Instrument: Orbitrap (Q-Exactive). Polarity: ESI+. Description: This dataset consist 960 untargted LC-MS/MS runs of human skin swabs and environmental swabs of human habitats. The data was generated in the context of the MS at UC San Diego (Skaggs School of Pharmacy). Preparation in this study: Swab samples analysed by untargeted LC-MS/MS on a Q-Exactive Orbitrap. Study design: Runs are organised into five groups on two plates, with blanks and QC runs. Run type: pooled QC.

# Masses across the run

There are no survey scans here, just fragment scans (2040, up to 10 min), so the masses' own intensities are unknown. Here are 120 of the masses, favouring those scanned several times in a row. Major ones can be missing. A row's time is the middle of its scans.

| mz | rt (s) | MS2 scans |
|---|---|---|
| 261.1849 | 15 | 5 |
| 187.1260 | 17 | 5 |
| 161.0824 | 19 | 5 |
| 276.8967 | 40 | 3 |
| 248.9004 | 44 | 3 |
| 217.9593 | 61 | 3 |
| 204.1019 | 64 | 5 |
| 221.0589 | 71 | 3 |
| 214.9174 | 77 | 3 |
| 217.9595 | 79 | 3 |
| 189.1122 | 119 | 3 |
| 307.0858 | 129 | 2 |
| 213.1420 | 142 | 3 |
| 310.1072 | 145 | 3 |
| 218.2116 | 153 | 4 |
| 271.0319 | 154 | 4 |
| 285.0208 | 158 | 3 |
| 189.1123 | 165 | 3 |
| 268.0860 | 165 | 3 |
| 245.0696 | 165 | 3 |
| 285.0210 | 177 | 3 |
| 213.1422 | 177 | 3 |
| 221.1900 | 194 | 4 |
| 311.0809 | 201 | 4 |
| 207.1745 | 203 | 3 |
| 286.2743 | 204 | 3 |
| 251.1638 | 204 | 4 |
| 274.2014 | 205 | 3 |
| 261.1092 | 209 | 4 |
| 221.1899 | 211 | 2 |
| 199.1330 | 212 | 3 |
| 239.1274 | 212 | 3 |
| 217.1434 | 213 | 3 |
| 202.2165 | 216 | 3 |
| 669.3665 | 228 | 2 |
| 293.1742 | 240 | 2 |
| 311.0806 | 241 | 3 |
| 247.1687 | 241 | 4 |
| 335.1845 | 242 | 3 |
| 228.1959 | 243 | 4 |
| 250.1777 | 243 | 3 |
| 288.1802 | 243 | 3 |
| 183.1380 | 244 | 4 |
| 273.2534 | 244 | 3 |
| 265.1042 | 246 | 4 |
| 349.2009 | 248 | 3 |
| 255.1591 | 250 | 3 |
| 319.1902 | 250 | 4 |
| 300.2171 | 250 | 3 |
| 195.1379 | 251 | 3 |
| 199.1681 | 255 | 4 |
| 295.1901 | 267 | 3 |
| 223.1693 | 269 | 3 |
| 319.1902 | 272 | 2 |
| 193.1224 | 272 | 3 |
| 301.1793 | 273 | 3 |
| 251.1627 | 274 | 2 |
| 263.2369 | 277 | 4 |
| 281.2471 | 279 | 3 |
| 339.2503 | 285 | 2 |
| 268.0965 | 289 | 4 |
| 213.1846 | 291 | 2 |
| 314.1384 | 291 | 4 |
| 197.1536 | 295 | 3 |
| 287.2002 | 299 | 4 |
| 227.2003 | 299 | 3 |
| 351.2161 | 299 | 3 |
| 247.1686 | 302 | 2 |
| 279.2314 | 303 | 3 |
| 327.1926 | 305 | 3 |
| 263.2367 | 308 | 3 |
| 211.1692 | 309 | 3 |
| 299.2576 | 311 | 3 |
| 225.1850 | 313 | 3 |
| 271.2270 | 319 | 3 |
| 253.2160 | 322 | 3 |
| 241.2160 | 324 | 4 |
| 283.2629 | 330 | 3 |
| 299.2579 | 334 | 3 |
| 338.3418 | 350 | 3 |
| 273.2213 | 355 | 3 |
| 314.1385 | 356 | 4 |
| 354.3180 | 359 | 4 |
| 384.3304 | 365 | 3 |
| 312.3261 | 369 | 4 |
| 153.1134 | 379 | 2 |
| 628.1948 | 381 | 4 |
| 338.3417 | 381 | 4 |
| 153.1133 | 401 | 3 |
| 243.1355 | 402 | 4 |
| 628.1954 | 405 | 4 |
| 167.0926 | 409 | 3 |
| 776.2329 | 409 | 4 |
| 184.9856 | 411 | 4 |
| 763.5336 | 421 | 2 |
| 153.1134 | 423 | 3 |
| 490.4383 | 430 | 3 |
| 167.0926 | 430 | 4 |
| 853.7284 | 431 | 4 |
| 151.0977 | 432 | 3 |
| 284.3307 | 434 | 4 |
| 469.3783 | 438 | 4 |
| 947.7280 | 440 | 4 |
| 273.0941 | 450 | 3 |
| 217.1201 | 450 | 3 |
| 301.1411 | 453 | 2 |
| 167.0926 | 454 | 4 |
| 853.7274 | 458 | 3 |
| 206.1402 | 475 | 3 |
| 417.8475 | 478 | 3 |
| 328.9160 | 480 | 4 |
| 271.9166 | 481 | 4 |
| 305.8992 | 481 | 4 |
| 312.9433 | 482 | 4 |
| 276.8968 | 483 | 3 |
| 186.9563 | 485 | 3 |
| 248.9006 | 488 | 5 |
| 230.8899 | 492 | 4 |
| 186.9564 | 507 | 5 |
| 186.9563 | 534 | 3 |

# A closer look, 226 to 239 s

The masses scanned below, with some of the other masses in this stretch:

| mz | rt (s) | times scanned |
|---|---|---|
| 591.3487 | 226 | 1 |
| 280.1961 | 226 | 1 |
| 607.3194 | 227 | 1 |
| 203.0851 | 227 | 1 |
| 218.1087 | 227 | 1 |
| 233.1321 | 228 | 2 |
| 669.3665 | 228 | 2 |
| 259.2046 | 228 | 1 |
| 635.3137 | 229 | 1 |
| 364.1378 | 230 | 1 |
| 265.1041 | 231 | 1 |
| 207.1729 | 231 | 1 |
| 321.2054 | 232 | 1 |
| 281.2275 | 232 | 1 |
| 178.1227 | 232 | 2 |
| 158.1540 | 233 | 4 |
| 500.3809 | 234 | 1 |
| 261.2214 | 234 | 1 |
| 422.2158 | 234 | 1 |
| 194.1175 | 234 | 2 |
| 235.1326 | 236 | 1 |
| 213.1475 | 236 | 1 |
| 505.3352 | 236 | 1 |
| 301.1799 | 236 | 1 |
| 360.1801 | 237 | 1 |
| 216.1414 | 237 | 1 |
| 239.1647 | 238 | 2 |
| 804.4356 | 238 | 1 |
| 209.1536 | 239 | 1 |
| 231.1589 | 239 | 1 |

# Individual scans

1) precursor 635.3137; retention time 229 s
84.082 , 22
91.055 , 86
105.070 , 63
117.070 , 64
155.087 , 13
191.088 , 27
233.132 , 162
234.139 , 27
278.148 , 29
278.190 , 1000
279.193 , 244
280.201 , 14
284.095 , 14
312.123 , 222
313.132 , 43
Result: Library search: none. Formula: undetermined. Low-mass fragments fit 117.070 C9H9+, 105.070 C8H9+, 91.055 C7H7+.

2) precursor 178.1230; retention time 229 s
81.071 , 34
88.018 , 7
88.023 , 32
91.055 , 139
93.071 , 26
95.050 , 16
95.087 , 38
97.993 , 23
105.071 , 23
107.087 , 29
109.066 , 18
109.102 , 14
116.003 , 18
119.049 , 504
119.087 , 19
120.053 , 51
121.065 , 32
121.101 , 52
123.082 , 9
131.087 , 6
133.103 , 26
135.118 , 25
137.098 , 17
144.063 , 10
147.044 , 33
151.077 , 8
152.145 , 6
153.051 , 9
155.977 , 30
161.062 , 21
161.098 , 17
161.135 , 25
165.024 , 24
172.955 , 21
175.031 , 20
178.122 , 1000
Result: The ion is C11H16NO+. (p = 1.00).
Annotated peaks: 178.122 = C11H16NO+ precursor | 121.065 = C8H9O+ loss of C3H7N | 119.049 = C8H7O+ loss of C3H9N | 91.055 = C7H7+ loss of C4H9NO | 81.071 = C6H9+ loss of C5H7NO

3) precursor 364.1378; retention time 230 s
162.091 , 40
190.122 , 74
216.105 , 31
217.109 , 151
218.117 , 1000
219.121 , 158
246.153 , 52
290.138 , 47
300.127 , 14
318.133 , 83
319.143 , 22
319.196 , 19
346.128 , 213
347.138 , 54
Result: C18H22NO7+; most likely C18H21NO7 as [M+H]+. No structure assigned. (p = 0.73).
Annotated peaks: 346.128 = C18H20NO6+ loss of H2O | 318.133 = C17H20NO5+ loss of CH2O2 | 290.138 = C16H20NO4+ loss of C2H2O3 | 218.117 = C13H16NO2+ | 217.109 = C13H15NO2+• | 190.122 = C12H16NO+

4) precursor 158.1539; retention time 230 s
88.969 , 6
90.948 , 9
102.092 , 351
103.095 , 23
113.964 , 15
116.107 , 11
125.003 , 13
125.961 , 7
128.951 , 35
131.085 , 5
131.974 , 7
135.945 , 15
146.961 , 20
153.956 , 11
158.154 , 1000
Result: C9H20NO+; most likely C9H19NO as [M+H]+. No structure assigned. (p = 0.97).
Annotated peaks: 158.154 = C9H20NO+ precursor | 102.092 = C5H12NO+ loss of C4H8

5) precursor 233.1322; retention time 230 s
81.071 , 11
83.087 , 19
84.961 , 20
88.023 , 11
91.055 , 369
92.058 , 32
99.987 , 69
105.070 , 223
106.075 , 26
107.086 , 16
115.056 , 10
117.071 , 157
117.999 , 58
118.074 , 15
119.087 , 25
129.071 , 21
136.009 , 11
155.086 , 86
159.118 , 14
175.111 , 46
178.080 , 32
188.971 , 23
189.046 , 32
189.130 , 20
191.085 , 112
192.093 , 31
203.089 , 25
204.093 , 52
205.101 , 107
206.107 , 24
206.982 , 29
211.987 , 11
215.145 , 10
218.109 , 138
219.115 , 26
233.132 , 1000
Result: The ion is C18H17+. (p = 1.00).
Structure candidates, most likely first: C=CC=C1c2ccccc2CCc2ccccc21 as [M+H]+ (0.11) | OCCC=C1c2ccccc2CCc2ccccc21 as [M+H-H2O]+ (0.03) | other (0.86)
Annotated peaks: 233.132 = C18H17+ precursor | 218.109 = C17H14+• | 205.101 = C16H13+ loss of C2H4 | 204.093 = C16H12+• | 191.085 = C15H11+ loss of C3H6 | 155.086 = C12H11+ loss of C6H6 | 107.086 = C8H11+ | 105.070 = C8H9+ | 91.055 = C7H7+

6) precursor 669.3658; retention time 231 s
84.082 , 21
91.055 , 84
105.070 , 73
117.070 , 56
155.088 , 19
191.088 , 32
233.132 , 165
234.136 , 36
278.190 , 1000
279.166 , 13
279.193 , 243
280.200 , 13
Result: The ion is C42H50N2NaO4+. (p = 0.91).
Structure candidates for C21H25NO2 [2M+Na]+, most likely first: CN(C)CCCC1(OC=O)c2ccccc2CCc2ccccc21 (in silico) (0.15) | other (0.85)
Annotated peaks: 278.190 = C20H24N+ | 233.132 = C18H17+ | 117.070 = C9H9+ | 105.070 = C8H9+ | 91.055 = C7H7+

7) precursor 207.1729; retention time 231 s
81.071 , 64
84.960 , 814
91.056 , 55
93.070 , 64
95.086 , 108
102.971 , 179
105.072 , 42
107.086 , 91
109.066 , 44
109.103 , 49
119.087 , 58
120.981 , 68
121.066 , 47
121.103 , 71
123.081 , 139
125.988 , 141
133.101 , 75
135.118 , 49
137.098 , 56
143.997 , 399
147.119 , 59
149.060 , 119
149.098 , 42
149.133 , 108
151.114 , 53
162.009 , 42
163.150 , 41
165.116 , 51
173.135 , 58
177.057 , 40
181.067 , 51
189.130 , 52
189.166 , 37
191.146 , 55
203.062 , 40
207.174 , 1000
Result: C14H23O+; most likely C14H22O as [M+H]+. No structure assigned. Much of the strong signal is not assigned to this ion.

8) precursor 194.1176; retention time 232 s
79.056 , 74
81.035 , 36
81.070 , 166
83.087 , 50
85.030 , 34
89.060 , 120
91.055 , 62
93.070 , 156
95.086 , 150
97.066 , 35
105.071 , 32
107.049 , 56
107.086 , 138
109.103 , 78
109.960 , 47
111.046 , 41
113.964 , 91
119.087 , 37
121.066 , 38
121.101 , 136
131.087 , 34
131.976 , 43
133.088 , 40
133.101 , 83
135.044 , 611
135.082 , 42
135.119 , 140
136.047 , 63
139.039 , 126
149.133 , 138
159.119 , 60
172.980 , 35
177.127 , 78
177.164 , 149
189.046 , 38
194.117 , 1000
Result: The ion is C11H16NO2+. (p = 0.99).
Annotated peaks: 194.117 = C11H16NO2+ precursor | 135.044 = C8H7O2+ loss of C3H9N | 133.101 = C10H13+ loss of CH3NO2 | 107.086 = C8H11+ loss of C3H5NO2 | 107.049 = C7H7O+ loss of C4H9NO | 95.086 = C7H11+ loss of C4H5NO2 | 93.070 = C7H9+ | 91.055 = C7H7+ | 81.070 = C6H9+

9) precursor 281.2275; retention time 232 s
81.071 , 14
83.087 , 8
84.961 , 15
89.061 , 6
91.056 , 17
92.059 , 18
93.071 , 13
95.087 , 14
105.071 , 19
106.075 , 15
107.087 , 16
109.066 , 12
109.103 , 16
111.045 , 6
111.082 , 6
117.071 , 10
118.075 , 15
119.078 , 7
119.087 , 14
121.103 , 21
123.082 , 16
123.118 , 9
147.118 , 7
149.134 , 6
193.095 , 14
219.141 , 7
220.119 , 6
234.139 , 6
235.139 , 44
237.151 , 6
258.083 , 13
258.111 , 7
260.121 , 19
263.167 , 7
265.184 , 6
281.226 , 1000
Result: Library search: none. Formula: undetermined. Low-mass fragments fit 123.118 C9H15+, 117.071 C9H9+.

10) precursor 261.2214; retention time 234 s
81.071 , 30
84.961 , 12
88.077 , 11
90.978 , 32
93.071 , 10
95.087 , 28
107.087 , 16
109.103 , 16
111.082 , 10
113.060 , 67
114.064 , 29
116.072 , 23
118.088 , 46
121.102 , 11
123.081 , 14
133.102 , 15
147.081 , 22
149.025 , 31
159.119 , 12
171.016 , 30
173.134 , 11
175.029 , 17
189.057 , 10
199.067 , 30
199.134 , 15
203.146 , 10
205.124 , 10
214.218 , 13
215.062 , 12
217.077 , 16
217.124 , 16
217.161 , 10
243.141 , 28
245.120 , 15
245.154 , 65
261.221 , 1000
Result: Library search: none. Formula: undetermined. Low-mass fragments fit 123.081 C8H11O+, 93.071 C7H9+.

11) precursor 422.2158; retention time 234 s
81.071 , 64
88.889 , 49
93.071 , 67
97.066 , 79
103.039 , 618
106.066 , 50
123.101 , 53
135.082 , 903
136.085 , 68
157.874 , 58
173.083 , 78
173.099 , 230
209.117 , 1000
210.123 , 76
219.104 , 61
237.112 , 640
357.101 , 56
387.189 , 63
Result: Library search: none. Formula: undetermined. Low-mass fragments fit 106.066 C7H8N+, 103.039 C4H7O3+, 97.066 C6H9O+, 93.071 C7H9+.

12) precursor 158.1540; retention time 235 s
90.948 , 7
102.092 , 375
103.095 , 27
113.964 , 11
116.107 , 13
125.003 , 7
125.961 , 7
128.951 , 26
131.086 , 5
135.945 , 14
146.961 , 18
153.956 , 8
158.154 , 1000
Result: C9H20NO+; most likely C9H19NO as [M+H]+. No structure assigned. (p = 0.96).
Annotated peaks: 158.154 = C9H20NO+ precursor | 102.092 = C5H12NO+ loss of C4H8

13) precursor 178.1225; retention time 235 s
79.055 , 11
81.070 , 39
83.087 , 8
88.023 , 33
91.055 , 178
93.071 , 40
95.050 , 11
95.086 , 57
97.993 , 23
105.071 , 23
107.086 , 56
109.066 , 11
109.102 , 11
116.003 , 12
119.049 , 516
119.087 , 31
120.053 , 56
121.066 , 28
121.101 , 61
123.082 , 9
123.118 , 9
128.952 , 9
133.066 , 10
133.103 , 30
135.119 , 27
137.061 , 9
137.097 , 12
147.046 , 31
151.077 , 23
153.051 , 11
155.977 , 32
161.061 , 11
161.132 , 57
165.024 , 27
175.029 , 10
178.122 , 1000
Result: The ion is C11H16NO+. (p = 1.00).
Annotated peaks: 178.122 = C11H16NO+ precursor | 119.049 = C8H7O+ loss of C3H9N | 107.086 = C8H11+ loss of C3H5NO | 95.086 = C7H11+ loss of C4H5NO | 91.055 = C7H7+ loss of C4H9NO | 81.070 = C6H9+ loss of C5H7NO

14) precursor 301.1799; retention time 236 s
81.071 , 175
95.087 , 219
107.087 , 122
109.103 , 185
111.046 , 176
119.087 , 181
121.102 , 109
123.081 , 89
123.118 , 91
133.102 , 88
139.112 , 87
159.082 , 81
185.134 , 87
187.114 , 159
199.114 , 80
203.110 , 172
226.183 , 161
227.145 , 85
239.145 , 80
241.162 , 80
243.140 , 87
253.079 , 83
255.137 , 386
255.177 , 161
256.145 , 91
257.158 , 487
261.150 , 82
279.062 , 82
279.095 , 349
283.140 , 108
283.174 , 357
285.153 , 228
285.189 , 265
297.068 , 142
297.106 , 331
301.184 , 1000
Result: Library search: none. Formula: undetermined. Low-mass fragments fit 139.112 C9H15O+, 123.081 C8H11O+.

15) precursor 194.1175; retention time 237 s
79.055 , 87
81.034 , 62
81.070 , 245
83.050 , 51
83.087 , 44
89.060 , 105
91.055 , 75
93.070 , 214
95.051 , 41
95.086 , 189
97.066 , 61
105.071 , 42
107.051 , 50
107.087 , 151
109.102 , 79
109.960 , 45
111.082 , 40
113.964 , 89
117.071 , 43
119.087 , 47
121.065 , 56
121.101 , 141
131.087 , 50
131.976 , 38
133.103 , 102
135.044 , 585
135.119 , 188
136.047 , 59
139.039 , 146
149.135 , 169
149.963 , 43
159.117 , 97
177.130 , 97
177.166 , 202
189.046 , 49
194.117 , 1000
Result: The ion is C11H16NO2+. (p = 0.99).
Annotated peaks: 194.117 = C11H16NO2+ precursor | 135.044 = C8H7O2+ loss of C3H9N | 121.065 = C8H9O+ loss of C3H7NO | 109.102 = C8H13+ loss of C3H3NO2 | 105.071 = C8H9+ loss of C3H7NO2 | 95.086 = C7H11+ loss of C4H5NO2 | 93.070 = C7H9+ | 91.055 = C7H7+ | 81.070 = C6H9+ | 81.034 = C5H5O+ | 79.055 = C6H7+

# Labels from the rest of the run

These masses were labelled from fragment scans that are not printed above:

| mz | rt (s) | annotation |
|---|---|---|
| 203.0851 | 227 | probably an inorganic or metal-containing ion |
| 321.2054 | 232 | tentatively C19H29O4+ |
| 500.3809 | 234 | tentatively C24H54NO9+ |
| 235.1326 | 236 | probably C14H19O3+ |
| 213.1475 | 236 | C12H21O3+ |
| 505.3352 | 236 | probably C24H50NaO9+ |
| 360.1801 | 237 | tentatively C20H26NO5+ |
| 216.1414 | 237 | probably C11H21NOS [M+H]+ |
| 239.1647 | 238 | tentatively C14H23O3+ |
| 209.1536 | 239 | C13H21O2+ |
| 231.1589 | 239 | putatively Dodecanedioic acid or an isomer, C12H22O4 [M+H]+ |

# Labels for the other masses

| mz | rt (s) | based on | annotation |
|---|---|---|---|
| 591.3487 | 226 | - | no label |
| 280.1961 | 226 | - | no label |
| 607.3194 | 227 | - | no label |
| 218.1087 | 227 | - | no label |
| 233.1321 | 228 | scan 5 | C18H17+ |
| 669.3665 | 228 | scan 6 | C42H50N2NaO4+ |
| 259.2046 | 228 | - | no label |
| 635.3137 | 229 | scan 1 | no label |
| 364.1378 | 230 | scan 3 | probably C18H21NO7 [M+H]+ |
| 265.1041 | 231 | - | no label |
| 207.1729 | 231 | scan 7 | probably C14H22O [M+H]+ (the spectrum may be mixed) |
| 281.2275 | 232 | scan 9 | no label |
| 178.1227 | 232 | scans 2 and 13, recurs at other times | C11H16NO+ (perhaps background, or a peak's tail) |
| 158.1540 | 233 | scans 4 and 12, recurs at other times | probably C9H19NO [M+H]+ (perhaps background, or a peak's tail) |
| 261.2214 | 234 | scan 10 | no label |
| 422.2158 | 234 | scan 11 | no label |
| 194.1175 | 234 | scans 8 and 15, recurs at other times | C11H16NO2+ (perhaps background, or a peak's tail) |
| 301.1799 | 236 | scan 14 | no label |
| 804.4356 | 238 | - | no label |